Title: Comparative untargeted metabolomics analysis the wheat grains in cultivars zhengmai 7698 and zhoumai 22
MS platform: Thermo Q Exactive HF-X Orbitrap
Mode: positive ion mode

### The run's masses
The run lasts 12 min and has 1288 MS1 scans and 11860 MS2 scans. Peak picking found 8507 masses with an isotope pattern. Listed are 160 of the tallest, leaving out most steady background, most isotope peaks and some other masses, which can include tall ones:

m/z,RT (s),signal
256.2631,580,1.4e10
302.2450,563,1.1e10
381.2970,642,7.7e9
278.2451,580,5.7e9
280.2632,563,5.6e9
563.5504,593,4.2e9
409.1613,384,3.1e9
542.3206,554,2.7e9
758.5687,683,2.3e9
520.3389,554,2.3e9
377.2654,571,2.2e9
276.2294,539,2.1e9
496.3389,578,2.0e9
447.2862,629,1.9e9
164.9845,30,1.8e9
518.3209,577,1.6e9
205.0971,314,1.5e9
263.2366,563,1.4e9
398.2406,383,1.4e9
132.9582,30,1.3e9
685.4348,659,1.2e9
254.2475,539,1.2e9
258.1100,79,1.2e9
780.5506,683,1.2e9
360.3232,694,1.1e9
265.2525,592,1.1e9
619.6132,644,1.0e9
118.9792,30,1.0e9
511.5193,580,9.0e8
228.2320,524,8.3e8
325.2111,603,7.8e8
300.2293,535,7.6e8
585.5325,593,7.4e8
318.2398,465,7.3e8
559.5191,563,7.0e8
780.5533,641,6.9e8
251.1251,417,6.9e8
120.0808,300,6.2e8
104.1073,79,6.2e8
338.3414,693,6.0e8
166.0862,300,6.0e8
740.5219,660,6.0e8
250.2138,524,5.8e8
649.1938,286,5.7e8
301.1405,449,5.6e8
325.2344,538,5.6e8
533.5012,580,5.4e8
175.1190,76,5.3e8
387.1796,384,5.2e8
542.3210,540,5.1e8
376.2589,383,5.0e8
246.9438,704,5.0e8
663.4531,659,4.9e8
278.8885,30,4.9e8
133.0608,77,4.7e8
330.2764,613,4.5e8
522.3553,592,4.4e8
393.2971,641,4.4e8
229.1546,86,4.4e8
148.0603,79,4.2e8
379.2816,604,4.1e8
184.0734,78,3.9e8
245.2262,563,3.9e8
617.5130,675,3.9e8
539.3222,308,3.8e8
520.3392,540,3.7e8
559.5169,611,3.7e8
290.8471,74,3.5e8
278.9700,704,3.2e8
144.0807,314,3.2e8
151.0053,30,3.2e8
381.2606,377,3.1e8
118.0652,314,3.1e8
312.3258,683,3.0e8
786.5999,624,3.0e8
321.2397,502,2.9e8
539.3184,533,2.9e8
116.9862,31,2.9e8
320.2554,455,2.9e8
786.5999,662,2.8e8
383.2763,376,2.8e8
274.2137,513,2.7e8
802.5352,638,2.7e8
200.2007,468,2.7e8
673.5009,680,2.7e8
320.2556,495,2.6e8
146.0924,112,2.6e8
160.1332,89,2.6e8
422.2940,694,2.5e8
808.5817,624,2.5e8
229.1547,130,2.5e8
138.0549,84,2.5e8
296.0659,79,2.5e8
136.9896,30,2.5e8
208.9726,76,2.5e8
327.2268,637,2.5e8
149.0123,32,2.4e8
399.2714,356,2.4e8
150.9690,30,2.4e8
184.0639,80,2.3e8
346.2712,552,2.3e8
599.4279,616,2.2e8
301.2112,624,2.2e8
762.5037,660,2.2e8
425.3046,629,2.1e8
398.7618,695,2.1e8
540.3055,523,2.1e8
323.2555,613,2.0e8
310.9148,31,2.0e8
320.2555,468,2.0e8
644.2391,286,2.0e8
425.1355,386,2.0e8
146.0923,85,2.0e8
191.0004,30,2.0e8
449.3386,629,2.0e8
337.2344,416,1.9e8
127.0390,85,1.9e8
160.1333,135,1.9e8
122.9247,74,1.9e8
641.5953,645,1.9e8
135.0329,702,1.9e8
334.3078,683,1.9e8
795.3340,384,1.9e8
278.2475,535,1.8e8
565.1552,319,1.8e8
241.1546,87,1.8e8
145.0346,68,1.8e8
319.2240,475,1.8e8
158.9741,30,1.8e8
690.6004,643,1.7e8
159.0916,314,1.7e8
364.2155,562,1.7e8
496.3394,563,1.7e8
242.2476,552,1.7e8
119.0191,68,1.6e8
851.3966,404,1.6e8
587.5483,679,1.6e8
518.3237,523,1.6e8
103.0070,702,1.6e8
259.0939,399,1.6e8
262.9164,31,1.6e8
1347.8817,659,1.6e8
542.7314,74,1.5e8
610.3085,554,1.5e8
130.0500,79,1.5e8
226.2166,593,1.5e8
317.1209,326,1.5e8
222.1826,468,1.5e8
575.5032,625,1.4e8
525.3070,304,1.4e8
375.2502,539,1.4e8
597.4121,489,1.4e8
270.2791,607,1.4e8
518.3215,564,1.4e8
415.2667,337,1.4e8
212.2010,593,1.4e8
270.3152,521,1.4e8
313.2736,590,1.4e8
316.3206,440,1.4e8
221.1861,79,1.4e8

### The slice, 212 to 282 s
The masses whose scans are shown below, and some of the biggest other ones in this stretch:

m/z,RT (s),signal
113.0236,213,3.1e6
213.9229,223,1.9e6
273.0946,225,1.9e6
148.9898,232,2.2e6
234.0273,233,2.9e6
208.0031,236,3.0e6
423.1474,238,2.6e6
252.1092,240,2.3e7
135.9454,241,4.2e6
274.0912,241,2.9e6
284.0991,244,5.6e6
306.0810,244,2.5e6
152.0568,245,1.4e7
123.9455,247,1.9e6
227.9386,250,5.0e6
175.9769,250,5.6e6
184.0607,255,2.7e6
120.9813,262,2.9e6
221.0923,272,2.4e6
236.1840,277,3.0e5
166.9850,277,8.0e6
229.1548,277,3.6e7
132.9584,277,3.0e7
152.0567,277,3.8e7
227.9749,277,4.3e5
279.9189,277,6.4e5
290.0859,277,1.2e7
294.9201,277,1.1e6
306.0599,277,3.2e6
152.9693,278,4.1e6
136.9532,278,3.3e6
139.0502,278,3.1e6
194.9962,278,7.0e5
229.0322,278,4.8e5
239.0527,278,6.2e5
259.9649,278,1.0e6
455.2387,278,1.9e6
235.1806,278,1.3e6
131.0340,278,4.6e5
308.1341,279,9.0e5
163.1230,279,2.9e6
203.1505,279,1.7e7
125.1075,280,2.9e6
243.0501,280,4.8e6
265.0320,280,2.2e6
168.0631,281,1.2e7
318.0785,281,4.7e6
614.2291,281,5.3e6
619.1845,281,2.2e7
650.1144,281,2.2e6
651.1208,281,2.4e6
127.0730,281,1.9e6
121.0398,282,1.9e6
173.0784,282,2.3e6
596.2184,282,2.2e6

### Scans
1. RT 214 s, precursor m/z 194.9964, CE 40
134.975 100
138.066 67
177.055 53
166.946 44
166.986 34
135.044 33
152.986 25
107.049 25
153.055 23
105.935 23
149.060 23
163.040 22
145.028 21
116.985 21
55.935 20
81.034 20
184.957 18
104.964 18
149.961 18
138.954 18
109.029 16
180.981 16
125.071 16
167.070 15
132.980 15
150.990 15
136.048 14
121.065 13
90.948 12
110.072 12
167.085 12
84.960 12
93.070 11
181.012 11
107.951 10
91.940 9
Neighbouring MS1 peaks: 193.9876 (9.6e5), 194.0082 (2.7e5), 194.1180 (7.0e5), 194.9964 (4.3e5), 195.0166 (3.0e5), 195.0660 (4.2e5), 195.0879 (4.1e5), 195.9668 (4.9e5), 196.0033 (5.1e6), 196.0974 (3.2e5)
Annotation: Mass differences fit C2H4O2 to 134.975. No confident formula. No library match. The spectrum may be mixed.

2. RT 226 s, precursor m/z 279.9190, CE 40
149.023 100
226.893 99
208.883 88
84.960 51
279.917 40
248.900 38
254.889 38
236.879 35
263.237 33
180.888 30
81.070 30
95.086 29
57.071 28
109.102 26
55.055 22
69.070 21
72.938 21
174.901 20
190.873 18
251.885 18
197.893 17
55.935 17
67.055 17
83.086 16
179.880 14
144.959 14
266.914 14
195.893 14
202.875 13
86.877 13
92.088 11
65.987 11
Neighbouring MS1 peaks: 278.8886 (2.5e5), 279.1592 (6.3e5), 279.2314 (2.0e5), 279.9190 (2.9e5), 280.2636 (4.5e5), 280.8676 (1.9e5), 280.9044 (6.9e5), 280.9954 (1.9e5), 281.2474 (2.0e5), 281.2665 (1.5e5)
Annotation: Fragments with one fitting formula: 69.070 C5H9+, 67.055 C5H7+, 57.071 C4H9+, 55.055 C4H7+. No confident formula. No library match. The spectrum may be mixed.

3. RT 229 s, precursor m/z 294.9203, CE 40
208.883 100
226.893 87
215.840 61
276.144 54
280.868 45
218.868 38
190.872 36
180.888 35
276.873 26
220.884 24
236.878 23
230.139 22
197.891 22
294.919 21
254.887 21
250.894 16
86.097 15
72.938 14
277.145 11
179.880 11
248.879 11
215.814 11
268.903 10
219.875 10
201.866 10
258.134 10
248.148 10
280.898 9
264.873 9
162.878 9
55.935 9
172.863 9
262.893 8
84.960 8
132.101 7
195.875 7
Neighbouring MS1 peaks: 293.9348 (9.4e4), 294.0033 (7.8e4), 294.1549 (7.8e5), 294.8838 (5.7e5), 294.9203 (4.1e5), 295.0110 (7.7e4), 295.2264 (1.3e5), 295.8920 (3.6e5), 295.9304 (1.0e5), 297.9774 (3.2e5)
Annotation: Likely inorganic or metal-containing ion. Confidence 0.80. The spectrum may be mixed.

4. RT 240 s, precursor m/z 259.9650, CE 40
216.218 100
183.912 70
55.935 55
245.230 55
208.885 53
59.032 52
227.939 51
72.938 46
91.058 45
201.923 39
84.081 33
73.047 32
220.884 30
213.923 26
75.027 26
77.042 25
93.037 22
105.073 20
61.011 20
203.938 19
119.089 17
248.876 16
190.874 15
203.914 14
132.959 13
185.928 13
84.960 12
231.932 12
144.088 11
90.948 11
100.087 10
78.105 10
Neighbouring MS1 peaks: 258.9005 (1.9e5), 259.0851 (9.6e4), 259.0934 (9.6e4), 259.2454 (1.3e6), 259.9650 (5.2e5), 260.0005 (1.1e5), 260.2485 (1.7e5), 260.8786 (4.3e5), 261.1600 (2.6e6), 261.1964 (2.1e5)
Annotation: Reads as iron adduct ion (FeC4H12O7S+). Confidence 0.86. The spectrum may be mixed.

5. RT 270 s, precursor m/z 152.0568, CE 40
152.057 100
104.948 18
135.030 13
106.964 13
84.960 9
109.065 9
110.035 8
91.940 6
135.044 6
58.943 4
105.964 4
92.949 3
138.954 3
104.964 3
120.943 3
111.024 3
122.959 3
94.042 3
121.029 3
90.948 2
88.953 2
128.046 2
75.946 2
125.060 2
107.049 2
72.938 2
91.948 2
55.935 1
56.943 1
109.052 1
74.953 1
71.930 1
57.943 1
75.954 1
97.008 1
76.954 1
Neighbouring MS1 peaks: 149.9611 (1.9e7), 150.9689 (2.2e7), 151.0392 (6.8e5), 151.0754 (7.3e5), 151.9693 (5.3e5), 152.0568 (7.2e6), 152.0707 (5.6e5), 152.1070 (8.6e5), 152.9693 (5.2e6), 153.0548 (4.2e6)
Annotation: The ion is C5H6N5O+.

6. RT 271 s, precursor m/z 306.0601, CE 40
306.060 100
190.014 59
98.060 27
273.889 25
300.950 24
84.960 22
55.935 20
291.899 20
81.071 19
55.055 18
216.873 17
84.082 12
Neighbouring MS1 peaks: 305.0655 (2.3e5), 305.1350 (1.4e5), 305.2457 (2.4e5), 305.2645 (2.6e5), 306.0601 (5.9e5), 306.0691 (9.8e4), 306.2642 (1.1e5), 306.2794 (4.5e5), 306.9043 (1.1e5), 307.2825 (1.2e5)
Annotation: The ion is C10H13KN5O4+. This ion alone may not settle the call. The spectrum may be mixed.

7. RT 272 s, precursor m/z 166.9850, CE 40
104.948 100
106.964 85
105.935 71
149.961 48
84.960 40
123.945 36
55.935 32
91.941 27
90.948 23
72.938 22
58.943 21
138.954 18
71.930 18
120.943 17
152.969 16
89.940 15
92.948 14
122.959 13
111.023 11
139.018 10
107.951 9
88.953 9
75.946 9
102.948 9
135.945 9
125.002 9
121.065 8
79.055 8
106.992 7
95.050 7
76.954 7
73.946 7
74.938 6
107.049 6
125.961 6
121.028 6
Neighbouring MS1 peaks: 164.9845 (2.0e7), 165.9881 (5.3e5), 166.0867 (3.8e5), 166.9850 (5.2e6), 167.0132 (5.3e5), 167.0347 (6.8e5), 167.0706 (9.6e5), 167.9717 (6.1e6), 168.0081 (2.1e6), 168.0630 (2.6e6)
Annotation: Likely inorganic or metal-containing ion. Confidence 0.80.

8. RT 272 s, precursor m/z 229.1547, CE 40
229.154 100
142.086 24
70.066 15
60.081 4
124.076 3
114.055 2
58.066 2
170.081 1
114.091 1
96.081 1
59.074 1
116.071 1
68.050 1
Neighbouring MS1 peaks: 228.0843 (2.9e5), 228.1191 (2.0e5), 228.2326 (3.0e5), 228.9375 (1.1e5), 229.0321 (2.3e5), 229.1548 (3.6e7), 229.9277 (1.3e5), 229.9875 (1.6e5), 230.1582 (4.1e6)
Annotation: Likely Tmap, CC(C(=O)N1CCCC1C(=O)[O-])[N+](C)(C)C (C11H21N2O3, [M]+). Confidence 0.71. Likely class: Carboxylic acids and derivatives.
Peak assignments:
  m/z 58.066 C3H8N+ loss of C8H13NO3
  m/z 60.081 C3H10N+ protonated trimethylamine
  m/z 70.066 C4H8N+ pyrrolinium (proline/pyrrolidine immonium)
  m/z 114.055 C5H8NO2+ loss of C6H13NO
  m/z 114.091 C6H12NO+ loss of C5H9NO2
  m/z 124.076 C7H10NO+ loss of C4H11NO2
  m/z 142.086 C7H12NO2+ loss of C4H9NO
  m/z 170.081 C8H12NO3+ loss of C3H9N
  m/z 229.154 precursor
Structure candidates for C11H20N2O3 [M]+, most likely first:
  0.71 Tmap, CC(C(=O)N1CCCC1C(=O)[O-])[N+](C)(C)C
  0.29 not listed

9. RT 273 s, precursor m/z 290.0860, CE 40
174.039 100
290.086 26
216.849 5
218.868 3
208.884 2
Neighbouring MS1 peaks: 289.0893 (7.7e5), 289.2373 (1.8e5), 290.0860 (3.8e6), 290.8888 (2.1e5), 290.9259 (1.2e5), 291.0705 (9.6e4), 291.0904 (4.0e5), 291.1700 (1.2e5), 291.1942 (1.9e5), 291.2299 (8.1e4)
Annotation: [M+Na]+ of C10H13N5O4; a weak lead is 2'-Deoxyguanosine, N=c1nc(O)c2ncn(C3CC(O)C(CO)O3)c2[nH]1 or something close to it. Confidence 0.61.
Peak assignments:
  m/z 174.039 C5H5N5NaO+ loss of C5H8O3
  m/z 290.086 precursor
Structure candidates for C10H13N5O4 [M+Na]+, most likely first:
  0.36 2'-Deoxyguanosine, N=c1nc(O)c2ncn(C3CC(O)C(CO)O3)c2[nH]1
  0.05 Nc1nc(=O)c2ncn(C3OC(CO)CC3O)c2[nH]1
  0.59 not listed

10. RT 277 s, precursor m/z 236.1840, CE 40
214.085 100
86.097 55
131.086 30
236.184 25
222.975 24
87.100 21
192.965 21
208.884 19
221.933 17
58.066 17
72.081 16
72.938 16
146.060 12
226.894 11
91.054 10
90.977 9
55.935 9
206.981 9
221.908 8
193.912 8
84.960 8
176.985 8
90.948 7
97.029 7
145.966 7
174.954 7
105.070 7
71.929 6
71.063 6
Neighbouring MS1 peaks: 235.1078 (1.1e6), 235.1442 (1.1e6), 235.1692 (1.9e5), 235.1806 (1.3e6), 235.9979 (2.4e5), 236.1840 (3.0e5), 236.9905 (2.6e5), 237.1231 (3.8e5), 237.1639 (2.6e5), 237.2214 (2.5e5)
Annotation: Ion formula probably C14H23N2O+. What was isolated is the M+1 isotope of that ion. The spectrum may be mixed.

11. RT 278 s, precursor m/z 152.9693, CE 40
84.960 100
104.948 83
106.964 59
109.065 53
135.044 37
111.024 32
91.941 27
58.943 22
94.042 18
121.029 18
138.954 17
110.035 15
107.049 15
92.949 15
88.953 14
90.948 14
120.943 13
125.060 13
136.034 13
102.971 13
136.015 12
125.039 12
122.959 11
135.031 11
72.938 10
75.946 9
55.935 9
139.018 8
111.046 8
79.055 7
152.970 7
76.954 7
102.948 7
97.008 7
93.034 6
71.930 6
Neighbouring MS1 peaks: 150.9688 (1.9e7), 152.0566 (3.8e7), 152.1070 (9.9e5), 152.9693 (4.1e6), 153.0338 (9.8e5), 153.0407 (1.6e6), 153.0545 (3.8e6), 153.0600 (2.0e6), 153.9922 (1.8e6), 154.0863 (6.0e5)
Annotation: Likely inorganic or metal-containing ion. Confidence 0.80. The spectrum may be mixed.

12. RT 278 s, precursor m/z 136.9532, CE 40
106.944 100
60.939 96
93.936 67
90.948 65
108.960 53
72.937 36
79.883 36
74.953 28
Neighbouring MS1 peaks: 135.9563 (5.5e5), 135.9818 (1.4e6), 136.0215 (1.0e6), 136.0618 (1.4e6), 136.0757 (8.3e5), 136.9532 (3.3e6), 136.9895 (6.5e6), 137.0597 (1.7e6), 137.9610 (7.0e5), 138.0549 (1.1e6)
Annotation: Likely inorganic or metal-containing ion. Confidence 0.80. The spectrum may be mixed.

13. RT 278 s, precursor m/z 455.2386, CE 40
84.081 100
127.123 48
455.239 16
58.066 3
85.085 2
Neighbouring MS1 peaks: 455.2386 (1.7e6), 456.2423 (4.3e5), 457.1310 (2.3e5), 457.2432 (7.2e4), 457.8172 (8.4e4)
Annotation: Candidate ion formulas, none certain: C22H35N2O8+, score 0.70. Top candidate: [M+H]+ of C22H34N2O8. If C22H35N2O8+: fragment formulas: 127.123 C7H15N2+, 84.081 C5H10N+. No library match.

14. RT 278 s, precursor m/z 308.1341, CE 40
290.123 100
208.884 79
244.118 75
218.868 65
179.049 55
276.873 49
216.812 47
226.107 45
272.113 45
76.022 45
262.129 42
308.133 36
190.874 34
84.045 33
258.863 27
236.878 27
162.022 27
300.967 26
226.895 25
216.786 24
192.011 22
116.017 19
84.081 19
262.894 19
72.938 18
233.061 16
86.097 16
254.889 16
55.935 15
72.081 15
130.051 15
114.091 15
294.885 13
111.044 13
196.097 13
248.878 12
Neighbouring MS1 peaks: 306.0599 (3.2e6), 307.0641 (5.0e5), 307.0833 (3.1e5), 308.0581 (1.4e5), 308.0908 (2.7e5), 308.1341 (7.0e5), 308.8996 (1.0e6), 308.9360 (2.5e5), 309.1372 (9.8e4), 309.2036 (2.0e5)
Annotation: Ion C12H22NO8+, likely [M+H]+ of C12H21NO8; structure open. Much of the strong signal is not assigned to this ion.

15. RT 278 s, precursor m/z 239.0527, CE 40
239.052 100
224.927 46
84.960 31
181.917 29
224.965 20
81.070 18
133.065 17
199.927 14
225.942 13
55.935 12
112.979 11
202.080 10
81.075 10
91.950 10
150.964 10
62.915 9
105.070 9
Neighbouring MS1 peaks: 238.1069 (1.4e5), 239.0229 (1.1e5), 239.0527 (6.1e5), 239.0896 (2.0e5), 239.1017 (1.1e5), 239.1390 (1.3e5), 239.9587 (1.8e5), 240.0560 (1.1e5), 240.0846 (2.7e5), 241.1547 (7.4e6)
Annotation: The ion is C9H12NaO6+. This ion alone may not settle the call. The spectrum may be mixed.

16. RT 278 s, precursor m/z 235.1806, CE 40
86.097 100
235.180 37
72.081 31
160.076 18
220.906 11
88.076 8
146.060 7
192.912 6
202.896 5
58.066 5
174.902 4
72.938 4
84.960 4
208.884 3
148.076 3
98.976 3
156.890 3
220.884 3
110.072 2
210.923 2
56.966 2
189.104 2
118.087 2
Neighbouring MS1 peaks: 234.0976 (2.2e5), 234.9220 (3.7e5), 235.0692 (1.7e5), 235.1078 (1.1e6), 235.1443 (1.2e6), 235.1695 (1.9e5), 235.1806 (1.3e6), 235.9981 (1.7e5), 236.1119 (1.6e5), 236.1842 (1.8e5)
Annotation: Ion C14H23N2O+, likely [M+H]+ of C14H22N2O; structure open. Confidence 0.89. Likely class: Carboxylic acids and derivatives. The spectrum may be mixed.
Peak assignments:
  m/z 58.066 C3H8N+ loss of C11H15NO
  m/z 72.081 C4H10N+ loss of C10H13NO
  m/z 86.097 C5H12N+ loss of C9H11NO
  m/z 88.076 C4H10NO+ loss of C10H13N
  m/z 235.180 precursor

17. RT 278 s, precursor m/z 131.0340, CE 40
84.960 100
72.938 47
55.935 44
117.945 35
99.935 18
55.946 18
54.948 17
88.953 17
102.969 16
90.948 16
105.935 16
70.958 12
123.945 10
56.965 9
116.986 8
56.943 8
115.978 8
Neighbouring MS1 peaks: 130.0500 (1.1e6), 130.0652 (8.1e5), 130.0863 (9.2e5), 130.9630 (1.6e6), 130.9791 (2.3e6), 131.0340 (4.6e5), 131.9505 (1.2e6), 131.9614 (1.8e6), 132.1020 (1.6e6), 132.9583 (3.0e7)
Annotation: Likely inorganic or metal-containing ion. Confidence 0.80. The spectrum may be mixed.

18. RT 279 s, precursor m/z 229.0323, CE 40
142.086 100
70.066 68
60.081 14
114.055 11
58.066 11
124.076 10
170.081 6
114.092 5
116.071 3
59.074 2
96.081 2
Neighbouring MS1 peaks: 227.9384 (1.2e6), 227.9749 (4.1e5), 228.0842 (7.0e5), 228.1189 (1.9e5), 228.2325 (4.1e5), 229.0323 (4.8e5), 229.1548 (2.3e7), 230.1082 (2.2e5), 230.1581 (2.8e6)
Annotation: No confident formula. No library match. The spectrum may be mixed.

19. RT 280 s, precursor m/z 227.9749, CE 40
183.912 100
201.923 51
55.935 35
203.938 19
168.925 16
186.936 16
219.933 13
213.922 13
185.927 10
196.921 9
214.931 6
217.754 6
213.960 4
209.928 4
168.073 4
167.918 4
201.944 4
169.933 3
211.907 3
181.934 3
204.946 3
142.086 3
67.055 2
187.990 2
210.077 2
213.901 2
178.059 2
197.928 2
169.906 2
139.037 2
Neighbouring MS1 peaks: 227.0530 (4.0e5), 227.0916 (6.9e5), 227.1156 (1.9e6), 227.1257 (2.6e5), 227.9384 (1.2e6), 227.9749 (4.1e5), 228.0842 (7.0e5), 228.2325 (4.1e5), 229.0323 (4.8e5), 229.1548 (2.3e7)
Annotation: Likely inorganic or metal-containing ion. Confidence 0.80. The spectrum may be mixed.

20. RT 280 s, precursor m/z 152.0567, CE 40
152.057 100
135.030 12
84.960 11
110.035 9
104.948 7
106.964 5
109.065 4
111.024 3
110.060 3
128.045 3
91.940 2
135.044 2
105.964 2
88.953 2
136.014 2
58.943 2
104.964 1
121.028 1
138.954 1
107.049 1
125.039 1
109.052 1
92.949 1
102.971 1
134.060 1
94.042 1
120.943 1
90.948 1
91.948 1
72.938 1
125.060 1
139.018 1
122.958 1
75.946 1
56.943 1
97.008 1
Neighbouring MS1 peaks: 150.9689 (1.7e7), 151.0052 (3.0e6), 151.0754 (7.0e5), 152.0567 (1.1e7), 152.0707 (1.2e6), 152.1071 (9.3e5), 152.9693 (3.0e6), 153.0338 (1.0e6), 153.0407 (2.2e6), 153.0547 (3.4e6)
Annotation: The ion is C5H6N5O+.

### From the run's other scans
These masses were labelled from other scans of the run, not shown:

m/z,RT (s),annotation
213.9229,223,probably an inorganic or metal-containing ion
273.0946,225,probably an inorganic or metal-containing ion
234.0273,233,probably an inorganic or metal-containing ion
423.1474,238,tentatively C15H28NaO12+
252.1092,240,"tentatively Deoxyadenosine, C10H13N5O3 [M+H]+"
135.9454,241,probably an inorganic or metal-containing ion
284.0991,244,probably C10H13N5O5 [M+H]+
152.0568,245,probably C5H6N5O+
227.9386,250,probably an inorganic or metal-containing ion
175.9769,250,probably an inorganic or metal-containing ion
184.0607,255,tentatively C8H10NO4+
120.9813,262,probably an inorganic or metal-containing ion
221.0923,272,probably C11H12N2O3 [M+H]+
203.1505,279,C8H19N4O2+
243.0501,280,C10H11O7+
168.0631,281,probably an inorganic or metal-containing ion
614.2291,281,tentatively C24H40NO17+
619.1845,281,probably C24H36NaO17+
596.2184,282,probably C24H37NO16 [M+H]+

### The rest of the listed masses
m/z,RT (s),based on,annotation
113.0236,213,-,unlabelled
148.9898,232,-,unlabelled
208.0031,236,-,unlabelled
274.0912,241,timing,probably [M+Na]+ of the molecule that gives 252.1092 (tentatively Deoxyadenosine)
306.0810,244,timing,probably [M+Na]+ of the molecule that gives 284.0991 (C10H13N5O5)
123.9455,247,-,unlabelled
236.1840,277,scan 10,perhaps an isotope peak of C14H23N2O+
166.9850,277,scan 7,probably an inorganic or metal-containing ion
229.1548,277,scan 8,"likely Tmap, C11H21N2O3 [M]+"
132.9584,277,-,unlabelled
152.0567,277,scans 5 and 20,probably C5H6N5O+
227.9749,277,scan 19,probably an inorganic or metal-containing ion
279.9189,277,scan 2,unlabelled
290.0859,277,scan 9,"tentatively 2'-Deoxyguanosine or an isomer, C10H13N5O4 [M+Na]+"
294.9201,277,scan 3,probably an inorganic or metal-containing ion
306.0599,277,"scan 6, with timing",probably [M+K]+ of the molecule that gives 290.0859 (tentatively 2'-Deoxyguanosine or an isomer)
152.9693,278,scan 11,probably an inorganic or metal-containing ion
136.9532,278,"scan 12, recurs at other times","probably an inorganic or metal-containing ion (perhaps background, or a peak's tail)"
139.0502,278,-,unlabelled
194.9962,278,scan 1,unlabelled
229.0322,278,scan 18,unlabelled
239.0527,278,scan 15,probably C9H12NaO6+ (the spectrum may be mixed)
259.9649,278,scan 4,probably an iron adduct ion
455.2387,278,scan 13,unlabelled
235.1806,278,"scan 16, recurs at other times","probably C14H22N2O [M+H]+ (the spectrum may be mixed) (perhaps background, or a peak's tail)"
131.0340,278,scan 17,probably an inorganic or metal-containing ion
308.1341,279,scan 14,probably C12H21NO8 [M+H]+ (the spectrum may be mixed)
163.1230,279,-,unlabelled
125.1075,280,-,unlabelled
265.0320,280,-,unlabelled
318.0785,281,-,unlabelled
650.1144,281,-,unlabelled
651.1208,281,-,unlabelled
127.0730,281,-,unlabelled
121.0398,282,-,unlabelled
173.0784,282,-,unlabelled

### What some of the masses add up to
- At 240 s, 2 masses probably come from one molecule, tentatively Deoxyadenosine (C10H13N5O3): 252.1092 [M+H]+ and 274.0912 [M+Na]+.
- At 244 s, 2 masses probably come from one molecule, C10H13N5O5: 284.0991 [M+H]+ and 306.0810 [M+Na]+.
- At 277 s, 2 masses probably come from one molecule, tentatively 2'-Deoxyguanosine or an isomer (C10H13N5O4): 290.0859 [M+Na]+ and 306.0599 [M+K]+.